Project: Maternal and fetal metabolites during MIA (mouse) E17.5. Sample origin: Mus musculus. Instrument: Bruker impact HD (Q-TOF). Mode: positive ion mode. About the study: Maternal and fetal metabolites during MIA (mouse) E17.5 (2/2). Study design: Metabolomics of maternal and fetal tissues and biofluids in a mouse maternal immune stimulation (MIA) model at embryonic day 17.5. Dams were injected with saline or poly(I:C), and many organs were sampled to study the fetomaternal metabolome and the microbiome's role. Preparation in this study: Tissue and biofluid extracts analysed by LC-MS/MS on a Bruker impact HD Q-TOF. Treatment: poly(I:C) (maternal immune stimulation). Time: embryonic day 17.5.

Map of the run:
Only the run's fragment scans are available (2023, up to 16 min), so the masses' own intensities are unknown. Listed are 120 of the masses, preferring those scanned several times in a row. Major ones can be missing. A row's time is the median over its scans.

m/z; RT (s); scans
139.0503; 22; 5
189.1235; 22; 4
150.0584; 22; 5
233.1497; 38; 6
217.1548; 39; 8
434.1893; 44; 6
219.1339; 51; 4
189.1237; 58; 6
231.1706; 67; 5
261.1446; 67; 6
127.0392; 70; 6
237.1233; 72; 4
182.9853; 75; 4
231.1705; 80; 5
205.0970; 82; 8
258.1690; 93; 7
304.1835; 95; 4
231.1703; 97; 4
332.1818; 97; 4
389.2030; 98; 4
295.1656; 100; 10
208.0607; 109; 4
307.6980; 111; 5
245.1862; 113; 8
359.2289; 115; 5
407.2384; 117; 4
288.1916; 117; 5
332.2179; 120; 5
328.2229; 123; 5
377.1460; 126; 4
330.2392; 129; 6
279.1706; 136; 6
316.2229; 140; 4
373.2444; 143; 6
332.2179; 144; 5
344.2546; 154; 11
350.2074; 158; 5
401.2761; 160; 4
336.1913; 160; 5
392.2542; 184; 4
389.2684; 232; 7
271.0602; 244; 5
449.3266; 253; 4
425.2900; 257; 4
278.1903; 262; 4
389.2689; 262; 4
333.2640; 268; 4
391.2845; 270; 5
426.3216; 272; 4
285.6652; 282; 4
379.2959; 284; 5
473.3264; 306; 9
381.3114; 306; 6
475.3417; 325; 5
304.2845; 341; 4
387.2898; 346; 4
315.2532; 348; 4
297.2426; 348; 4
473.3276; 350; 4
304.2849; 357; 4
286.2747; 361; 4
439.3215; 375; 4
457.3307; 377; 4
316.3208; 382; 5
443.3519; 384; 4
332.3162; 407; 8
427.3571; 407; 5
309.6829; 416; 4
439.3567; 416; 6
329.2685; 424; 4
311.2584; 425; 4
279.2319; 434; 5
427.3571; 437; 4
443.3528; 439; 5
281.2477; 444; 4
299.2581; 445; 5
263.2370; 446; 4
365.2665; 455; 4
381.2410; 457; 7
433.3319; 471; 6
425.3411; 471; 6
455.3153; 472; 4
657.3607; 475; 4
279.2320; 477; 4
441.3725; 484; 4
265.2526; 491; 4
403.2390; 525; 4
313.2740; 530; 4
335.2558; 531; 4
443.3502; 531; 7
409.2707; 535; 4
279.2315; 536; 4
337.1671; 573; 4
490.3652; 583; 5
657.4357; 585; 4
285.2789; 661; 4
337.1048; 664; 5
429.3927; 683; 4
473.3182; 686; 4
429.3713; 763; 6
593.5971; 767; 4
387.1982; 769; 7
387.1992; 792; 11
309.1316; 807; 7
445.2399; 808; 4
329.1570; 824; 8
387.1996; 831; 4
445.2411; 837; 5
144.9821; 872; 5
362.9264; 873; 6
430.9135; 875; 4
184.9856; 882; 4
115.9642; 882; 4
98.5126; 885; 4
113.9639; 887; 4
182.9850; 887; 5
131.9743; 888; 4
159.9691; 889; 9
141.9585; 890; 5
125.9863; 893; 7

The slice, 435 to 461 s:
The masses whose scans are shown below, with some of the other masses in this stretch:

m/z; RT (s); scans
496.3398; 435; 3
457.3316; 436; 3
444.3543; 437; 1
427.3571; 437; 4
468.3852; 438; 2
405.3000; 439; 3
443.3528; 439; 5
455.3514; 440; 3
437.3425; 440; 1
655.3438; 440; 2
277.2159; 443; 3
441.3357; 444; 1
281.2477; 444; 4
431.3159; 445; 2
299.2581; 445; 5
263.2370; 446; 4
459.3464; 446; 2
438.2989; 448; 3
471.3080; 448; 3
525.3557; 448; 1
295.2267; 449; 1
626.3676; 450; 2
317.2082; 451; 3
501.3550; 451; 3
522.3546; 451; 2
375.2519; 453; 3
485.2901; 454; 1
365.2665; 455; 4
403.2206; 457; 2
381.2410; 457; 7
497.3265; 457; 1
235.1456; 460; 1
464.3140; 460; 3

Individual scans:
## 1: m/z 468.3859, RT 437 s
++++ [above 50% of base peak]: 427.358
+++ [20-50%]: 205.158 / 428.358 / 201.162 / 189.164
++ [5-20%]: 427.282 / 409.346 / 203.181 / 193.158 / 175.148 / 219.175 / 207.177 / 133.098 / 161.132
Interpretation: Tentative formulas, best first: C31H50NO2+, score 0.46. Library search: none.

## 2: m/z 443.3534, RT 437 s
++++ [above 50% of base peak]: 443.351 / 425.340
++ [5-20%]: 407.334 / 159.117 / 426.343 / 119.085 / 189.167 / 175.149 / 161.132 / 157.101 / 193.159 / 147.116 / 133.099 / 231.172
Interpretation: The ion is C29H47O3+. Estimated probability 1.00.
Assigned peaks: m/z 119.085 C9H11+; m/z 147.116 C11H15+; m/z 157.101 C12H13+; m/z 159.117 C12H15+; m/z 161.132 C12H17+; m/z 175.149 C13H19+; m/z 193.159 C13H21O+; m/z 407.334 C29H43O+ (loss of 2 H2O); m/z 425.340 C29H45O2+ (loss of H2O); m/z 443.351 C29H47O3+ (precursor)

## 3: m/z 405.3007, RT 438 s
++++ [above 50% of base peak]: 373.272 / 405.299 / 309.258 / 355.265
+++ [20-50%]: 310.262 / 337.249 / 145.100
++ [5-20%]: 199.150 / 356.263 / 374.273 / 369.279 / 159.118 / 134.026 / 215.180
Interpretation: Level 3: C25H40O4 | [M+H]+ | methyl (3alpha)-3-hydroxy-12-oxocholan-24-oate or isomer | C1(C(C)CCC(=O)OC)CCC2C3CCC4CC(O)CCC4(C)C3CC(=O)C12C.
Assigned peaks: m/z 145.100 C11H13+; m/z 159.118 C12H15+; m/z 199.150 C15H19+; m/z 215.180 C16H23+ (loss of C9H18O4); m/z 309.258 C23H33+; m/z 355.265 C24H35O2+; m/z 369.279 C25H37O2+ (loss of 2 H2O); m/z 373.272 C24H37O3+ (loss of CH4O); m/z 405.299 C25H41O4+ (precursor)

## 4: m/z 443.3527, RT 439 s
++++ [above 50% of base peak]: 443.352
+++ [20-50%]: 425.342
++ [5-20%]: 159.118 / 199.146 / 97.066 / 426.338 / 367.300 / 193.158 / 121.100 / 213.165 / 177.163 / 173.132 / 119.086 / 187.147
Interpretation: The ion is C29H47O3+. Estimated probability 1.00.
Assigned peaks: m/z 97.066 C6H9O+; m/z 119.086 C9H11+; m/z 121.100 C9H13+; m/z 159.118 C12H15+; m/z 173.132 C13H17+; m/z 177.163 C13H21+; m/z 193.158 C13H21O+; m/z 213.165 C16H21+; m/z 367.300 C26H39O+ (loss of C3H8O2); m/z 425.342 C29H45O2+ (loss of H2O); m/z 443.352 C29H47O3+ (precursor)

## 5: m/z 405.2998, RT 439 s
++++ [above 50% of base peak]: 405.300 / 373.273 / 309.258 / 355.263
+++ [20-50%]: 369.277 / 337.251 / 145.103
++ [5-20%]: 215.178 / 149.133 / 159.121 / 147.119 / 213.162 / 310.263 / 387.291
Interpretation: C25H40O4, [M+H]+: methyl (3alpha)-3-hydroxy-12-oxocholan-24-oate or an isomer (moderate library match). COC(=O)CCC(C)C1CCC2C3CCC4CC(O)CCC4(C)C3CC(=O)C12C.
Assigned peaks: m/z 145.103 C11H13+; m/z 149.133 C11H17+; m/z 309.258 C23H33+; m/z 337.251 C24H33O+; m/z 355.263 C24H35O2+; m/z 369.277 C25H37O2+ (loss of 2 H2O); m/z 373.273 C24H37O3+ (loss of CH4O); m/z 387.291 C25H39O3+ (loss of H2O); m/z 405.300 C25H41O4+ (precursor)

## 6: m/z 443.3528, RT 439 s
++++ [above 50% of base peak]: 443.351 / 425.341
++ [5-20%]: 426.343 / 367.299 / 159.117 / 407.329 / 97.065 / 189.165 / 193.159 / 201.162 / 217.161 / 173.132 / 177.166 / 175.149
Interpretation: The ion is C29H47O3+. Estimated probability 1.00.
Assigned peaks: m/z 97.065 C6H9O+; m/z 159.117 C12H15+; m/z 173.132 C13H17+; m/z 175.149 C13H19+; m/z 189.165 C14H21+; m/z 193.159 C13H21O+; m/z 367.299 C26H39O+ (loss of C3H8O2); m/z 407.329 C29H43O+ (loss of 2 H2O); m/z 425.341 C29H45O2+ (loss of H2O); m/z 443.351 C29H47O3+ (precursor)

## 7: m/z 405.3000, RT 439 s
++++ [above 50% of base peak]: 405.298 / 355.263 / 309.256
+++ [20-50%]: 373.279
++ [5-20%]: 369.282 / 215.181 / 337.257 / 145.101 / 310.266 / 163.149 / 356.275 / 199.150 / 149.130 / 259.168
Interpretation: Likely methyl (3alpha)-3-hydroxy-12-oxocholan-24-oate, COC(=O)CCC(C)C1CCC2C3CCC4CC(O)CCC4(C)C3CC(=O)C12C or a close isomer (C25H40O4, [M+H]+). Estimated probability 0.82.
Assigned peaks: m/z 145.101 C11H13+; m/z 163.149 C12H19+; m/z 199.150 C15H19+; m/z 215.181 C16H23+ (loss of C9H18O4); m/z 259.168 C17H23O2+ (loss of C8H18O2); m/z 309.256 C23H33+; m/z 355.263 C24H35O2+; m/z 369.282 C25H37O2+ (loss of 2 H2O); m/z 405.298 C25H41O4+ (precursor)
Possible structures for C25H40O4 [M+H]+ (probability): methyl (3alpha)-3-hydroxy-12-oxocholan-24-oate, COC(=O)CCC(C)C1CCC2C3CCC4CC(O)CCC4(C)C3CC(=O)C12C (0.28); COC(=O)CCC(C)C1CCC2C3CCC4CCCCC4(C)C3C(O)C(=O)C12C (0.18); COC1CCC2(C)C(CCC3C2CC(=O)C2(C)C(C(C)CCC(=O)O)CCC32)C1 (0.10); none of these (0.44)

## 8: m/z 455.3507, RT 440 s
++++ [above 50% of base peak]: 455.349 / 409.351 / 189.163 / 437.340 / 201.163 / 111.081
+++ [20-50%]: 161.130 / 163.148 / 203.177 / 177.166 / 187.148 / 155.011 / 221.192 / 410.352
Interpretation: The ion is C30H47O3+.

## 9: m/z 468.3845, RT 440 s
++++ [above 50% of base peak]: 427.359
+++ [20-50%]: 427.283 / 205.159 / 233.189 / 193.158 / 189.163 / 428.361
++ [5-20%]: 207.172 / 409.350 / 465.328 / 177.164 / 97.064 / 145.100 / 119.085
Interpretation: Tentative formulas, best first: C31H50NO2+, score 0.70. Under C31H50NO2+: peaks explained: 427.359 C29H47O2+, 409.350 C29H45O+, 233.189 C16H25O+, 205.159 C14H21O+, 193.158 C13H21O+, 189.163 C14H21+, 177.164 C13H21+, 145.100 C11H13+, 119.085 C9H11+, 97.064 C6H9O+. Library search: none.

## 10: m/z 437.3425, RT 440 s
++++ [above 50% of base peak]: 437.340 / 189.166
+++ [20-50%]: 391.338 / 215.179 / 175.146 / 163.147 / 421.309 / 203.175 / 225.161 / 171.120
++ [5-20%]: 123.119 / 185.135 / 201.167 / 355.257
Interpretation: The ion is C30H45O2+. Some main peaks are unassigned, so the spectrum may be mixed.

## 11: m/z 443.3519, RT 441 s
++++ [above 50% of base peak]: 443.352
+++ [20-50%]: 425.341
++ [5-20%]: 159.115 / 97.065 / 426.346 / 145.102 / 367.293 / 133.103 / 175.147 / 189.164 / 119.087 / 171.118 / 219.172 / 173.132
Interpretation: The ion is C29H47O3+. Estimated probability 0.99.
Assigned peaks: m/z 97.065 C6H9O+; m/z 119.087 C9H11+; m/z 145.102 C11H13+; m/z 171.118 C13H15+; m/z 173.132 C13H17+; m/z 175.147 C13H19+; m/z 189.164 C14H21+; m/z 425.341 C29H45O2+ (loss of H2O); m/z 443.352 C29H47O3+ (precursor)

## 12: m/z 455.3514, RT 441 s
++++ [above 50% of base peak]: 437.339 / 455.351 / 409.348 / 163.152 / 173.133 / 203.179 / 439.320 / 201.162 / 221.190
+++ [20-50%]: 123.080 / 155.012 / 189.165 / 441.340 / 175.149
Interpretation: The ion is C30H47O3+. Estimated probability 1.00.
Assigned peaks: m/z 123.080 C8H11O+; m/z 173.133 C13H17+; m/z 175.149 C13H19+; m/z 189.165 C14H21+; m/z 201.162 C15H21+; m/z 203.179 C15H23+; m/z 221.190 C15H25O+; m/z 409.348 C29H45O+ (loss of CH2O2); m/z 437.339 C30H45O2+ (loss of H2O); m/z 439.320 C29H43O3+ (loss of CH4); m/z 441.340 C29H45O3+ (loss of CH2); m/z 455.351 C30H47O3+ (precursor)

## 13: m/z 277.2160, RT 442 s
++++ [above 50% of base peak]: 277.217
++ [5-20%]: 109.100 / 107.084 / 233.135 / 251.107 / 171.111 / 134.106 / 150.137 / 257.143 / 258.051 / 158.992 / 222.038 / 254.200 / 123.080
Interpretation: Best ion formula, uncertain: C18H29O2+.

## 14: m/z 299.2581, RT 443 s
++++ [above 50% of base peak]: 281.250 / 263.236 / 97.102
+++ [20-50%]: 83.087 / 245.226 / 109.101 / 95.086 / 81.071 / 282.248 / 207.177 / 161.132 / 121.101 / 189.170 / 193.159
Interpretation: The ion is C18H35O3+. Estimated probability 1.00.
Assigned peaks: m/z 81.071 C6H9+; m/z 83.087 C6H11+; m/z 95.086 C7H11+; m/z 97.102 C7H13+; m/z 109.101 C8H13+ (loss of C10H22O3); m/z 121.101 C9H13+; m/z 161.132 C12H17+; m/z 245.226 C18H29+ (loss of 3 H2O); m/z 263.236 C18H31O+ (loss of 2 H2O); m/z 281.250 C18H33O2+ (loss of H2O)

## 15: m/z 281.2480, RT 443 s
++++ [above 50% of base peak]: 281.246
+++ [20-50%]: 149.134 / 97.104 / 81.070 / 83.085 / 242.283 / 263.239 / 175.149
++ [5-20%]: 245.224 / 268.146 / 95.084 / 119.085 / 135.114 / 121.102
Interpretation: The ion is C18H33O2+.

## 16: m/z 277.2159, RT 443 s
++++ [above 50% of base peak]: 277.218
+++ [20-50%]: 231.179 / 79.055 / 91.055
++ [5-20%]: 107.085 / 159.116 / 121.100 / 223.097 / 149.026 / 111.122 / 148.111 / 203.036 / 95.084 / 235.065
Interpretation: Best ion formula, uncertain: C18H29O2+.

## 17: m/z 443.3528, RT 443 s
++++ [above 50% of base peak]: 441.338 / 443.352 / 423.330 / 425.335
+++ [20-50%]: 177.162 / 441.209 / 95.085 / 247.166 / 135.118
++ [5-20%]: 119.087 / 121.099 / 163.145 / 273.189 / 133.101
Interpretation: The ion is C29H47O3+.

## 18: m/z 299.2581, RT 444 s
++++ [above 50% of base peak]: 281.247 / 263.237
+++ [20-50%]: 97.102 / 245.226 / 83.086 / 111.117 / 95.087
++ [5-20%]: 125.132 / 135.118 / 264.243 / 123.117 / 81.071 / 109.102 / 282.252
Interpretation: The ion is C18H35O3+. Estimated probability 1.00.
Assigned peaks: m/z 81.071 C6H9+; m/z 83.086 C6H11+; m/z 97.102 C7H13+; m/z 109.102 C8H13+ (loss of C10H22O3); m/z 111.117 C8H15+ (loss of C10H20O3); m/z 123.117 C9H15+ (loss of C9H20O3); m/z 125.132 C9H17+ (loss of C9H18O3); m/z 135.118 C10H15+; m/z 245.226 C18H29+ (loss of 3 H2O); m/z 263.237 C18H31O+ (loss of 2 H2O); m/z 281.247 C18H33O2+ (loss of H2O)

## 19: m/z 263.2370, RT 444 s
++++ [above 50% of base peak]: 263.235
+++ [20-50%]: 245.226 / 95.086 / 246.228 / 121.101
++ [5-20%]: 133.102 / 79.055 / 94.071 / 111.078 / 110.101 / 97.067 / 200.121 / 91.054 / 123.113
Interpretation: A weak lead: FA 18:2, C18H32O2, [M+H-H2O]+.

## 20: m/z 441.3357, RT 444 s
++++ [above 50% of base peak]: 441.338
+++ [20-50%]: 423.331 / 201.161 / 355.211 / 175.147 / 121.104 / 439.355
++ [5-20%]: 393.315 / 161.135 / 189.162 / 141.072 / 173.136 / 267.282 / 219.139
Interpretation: Best ion formula, uncertain: C29H45O3+.

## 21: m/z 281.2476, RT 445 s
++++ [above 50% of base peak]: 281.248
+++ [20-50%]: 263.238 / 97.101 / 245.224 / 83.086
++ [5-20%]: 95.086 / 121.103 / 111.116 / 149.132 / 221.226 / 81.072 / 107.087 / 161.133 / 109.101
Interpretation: Appears at about the same time as scan 19, and the two masses fit one molecule, C18H32O2, as [M+H-H2O]+ there and [M+H]+ here. That would make the ion C18H33O2+.
Assigned peaks: m/z 83.086 C6H11+ (loss of C12H22O2); m/z 95.086 C7H11+ (loss of C11H22O2); m/z 97.101 C7H13+ (loss of C11H20O2); m/z 107.087 C8H11+ (loss of C10H22O2); m/z 109.101 C8H13+ (loss of C10H20O2); m/z 111.116 C8H15+ (loss of C10H18O2); m/z 149.132 C11H17+ (loss of C7H16O2); m/z 221.226 C16H29+ (loss of C2H4O2); m/z 263.238 C18H31O+ (loss of H2O); m/z 281.248 C18H33O2+ (precursor)

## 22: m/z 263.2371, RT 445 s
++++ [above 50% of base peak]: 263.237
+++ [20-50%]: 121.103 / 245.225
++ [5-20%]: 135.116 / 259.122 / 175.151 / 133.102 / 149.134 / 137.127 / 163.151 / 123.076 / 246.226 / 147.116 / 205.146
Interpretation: The ion is C18H31O+.

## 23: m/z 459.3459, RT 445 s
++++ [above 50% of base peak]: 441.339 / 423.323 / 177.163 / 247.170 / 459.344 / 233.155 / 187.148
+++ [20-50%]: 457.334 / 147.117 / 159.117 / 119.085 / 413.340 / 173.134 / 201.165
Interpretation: The ion is C29H47O4+. Estimated probability 1.00.
Assigned peaks: m/z 119.085 C9H11+; m/z 147.117 C11H15+; m/z 159.117 C12H15+; m/z 173.134 C13H17+; m/z 177.163 C13H21+; m/z 187.148 C14H19+; m/z 201.165 C15H21+; m/z 233.155 C15H21O2+; m/z 247.170 C16H23O2+; m/z 413.340 C28H45O2+ (loss of CH2O2); m/z 423.323 C29H43O2+ (loss of 2 H2O); m/z 441.339 C29H45O3+ (loss of H2O); m/z 459.344 C29H47O4+ (precursor)

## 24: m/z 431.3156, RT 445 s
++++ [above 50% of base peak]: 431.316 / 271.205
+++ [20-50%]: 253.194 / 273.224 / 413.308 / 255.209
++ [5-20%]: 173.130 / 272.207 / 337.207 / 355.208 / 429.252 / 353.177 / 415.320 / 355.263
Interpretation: The ion is C27H43O4+. Estimated probability 0.95.
Assigned peaks: m/z 253.194 C19H25+ (loss of C8H18O4); m/z 255.209 C19H27+ (loss of C8H16O4); m/z 271.205 C19H27O+ (loss of C8H16O3); m/z 273.224 C19H29O+ (loss of C8H14O3); m/z 355.263 C24H35O2+ (loss of C3H8O2); m/z 413.308 C27H41O3+ (loss of H2O); m/z 431.316 C27H43O4+ (precursor)

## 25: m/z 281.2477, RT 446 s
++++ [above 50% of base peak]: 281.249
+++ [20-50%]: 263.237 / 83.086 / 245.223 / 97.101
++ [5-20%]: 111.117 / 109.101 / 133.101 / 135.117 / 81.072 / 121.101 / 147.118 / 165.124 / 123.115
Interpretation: Appears at about the same time as scan 19, and the two masses fit one molecule, C18H32O2, as [M+H-H2O]+ there and [M+H]+ here. That would make the ion C18H33O2+.
Assigned peaks: m/z 83.086 C6H11+ (loss of C12H22O2); m/z 97.101 C7H13+ (loss of C11H20O2); m/z 109.101 C8H13+ (loss of C10H20O2); m/z 111.117 C8H15+ (loss of C10H18O2); m/z 121.101 C9H13+ (loss of C9H20O2); m/z 133.101 C10H13+; m/z 135.117 C10H15+ (loss of C8H18O2); m/z 147.118 C11H15+; m/z 263.237 C18H31O+ (loss of H2O); m/z 281.249 C18H33O2+ (precursor)

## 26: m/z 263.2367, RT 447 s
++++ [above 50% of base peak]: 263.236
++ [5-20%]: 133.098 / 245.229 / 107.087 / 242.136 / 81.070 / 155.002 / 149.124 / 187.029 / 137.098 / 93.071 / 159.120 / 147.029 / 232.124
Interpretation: Best ion formula, uncertain: C18H31O+.

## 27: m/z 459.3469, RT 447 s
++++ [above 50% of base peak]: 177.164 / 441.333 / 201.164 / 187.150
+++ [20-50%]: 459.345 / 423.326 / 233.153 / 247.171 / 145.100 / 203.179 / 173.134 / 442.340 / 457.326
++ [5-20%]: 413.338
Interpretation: Likely formula C29H46O4 ([M+H]+, ion C29H47O4+). Estimated probability 0.80. Likely class: Prenol lipids.
Assigned peaks: m/z 145.100 C11H13+; m/z 173.134 C13H17+; m/z 177.164 C13H21+; m/z 187.150 C14H19+; m/z 201.164 C15H21+; m/z 203.179 C15H23+; m/z 233.153 C15H21O2+; m/z 247.171 C16H23O2+; m/z 423.326 C29H43O2+ (loss of 2 H2O); m/z 459.345 C29H47O4+ (precursor)

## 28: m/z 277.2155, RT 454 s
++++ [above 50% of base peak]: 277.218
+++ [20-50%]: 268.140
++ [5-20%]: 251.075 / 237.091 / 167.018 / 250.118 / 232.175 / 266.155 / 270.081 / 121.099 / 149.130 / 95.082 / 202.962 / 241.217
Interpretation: The ion is C18H29O2+. This scan alone may not settle the call. Some main peaks are unassigned, so the spectrum may be mixed.

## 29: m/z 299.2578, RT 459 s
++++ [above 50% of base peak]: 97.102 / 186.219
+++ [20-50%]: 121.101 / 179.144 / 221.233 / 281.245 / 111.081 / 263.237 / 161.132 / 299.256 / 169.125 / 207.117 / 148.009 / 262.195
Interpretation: Mass differences fit 2 H2O to 263.237. Fragments with one fitting formula: 97.102 C7H13+. No confident formula. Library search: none.

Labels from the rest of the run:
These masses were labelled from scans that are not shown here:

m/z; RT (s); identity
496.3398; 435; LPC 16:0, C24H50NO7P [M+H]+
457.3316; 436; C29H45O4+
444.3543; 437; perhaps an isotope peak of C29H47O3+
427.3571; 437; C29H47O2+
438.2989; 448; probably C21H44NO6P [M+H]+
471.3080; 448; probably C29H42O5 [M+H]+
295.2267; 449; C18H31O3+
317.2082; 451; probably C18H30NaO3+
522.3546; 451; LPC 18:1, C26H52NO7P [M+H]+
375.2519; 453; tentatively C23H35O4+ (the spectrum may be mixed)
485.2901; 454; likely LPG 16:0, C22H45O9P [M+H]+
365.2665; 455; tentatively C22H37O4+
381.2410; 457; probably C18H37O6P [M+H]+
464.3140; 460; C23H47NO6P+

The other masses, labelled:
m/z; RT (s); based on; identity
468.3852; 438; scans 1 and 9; unknown
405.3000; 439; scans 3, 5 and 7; likely methyl (3alpha)-3-hydroxy-12-oxocholan-24-oate or an isomer, C25H40O4 [M+H]+
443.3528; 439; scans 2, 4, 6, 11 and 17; C29H47O3+
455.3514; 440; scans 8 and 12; probably C30H47O3+
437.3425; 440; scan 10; probably C30H45O2+ (the spectrum may be mixed)
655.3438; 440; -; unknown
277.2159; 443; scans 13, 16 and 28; tentatively C18H29O2+
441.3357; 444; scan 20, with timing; probably [M+H-H2O]+ of the molecule that gives 459.3464 (C29H46O4)
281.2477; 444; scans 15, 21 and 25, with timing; probably [M+H]+ of the molecule that gives 263.2370 (tentatively FA 18:2)
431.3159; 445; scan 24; C27H43O4+
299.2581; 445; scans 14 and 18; C18H35O3+
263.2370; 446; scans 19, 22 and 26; tentatively FA 18:2, C18H32O2 [M+H-H2O]+
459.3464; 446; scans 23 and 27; probably C29H46O4 [M+H]+
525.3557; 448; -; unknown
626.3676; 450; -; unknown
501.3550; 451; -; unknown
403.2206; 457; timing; probably [M+Na]+ of the molecule that gives 381.2410 (C18H37O6P)
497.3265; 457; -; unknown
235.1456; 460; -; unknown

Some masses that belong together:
- At 446 s, 2 masses probably come from one molecule, tentatively FA 18:2 (C18H32O2): 263.2370 [M+H-H2O]+ and 281.2477 [M+H]+.
- At 446 s, 2 masses probably come from one molecule, C29H46O4: 459.3464 [M+H]+ and 441.3357 [M+H-H2O]+.
- At 457 s, 2 masses probably come from one molecule, C18H37O6P: 381.2410 [M+H]+ and 403.2206 [M+Na]+.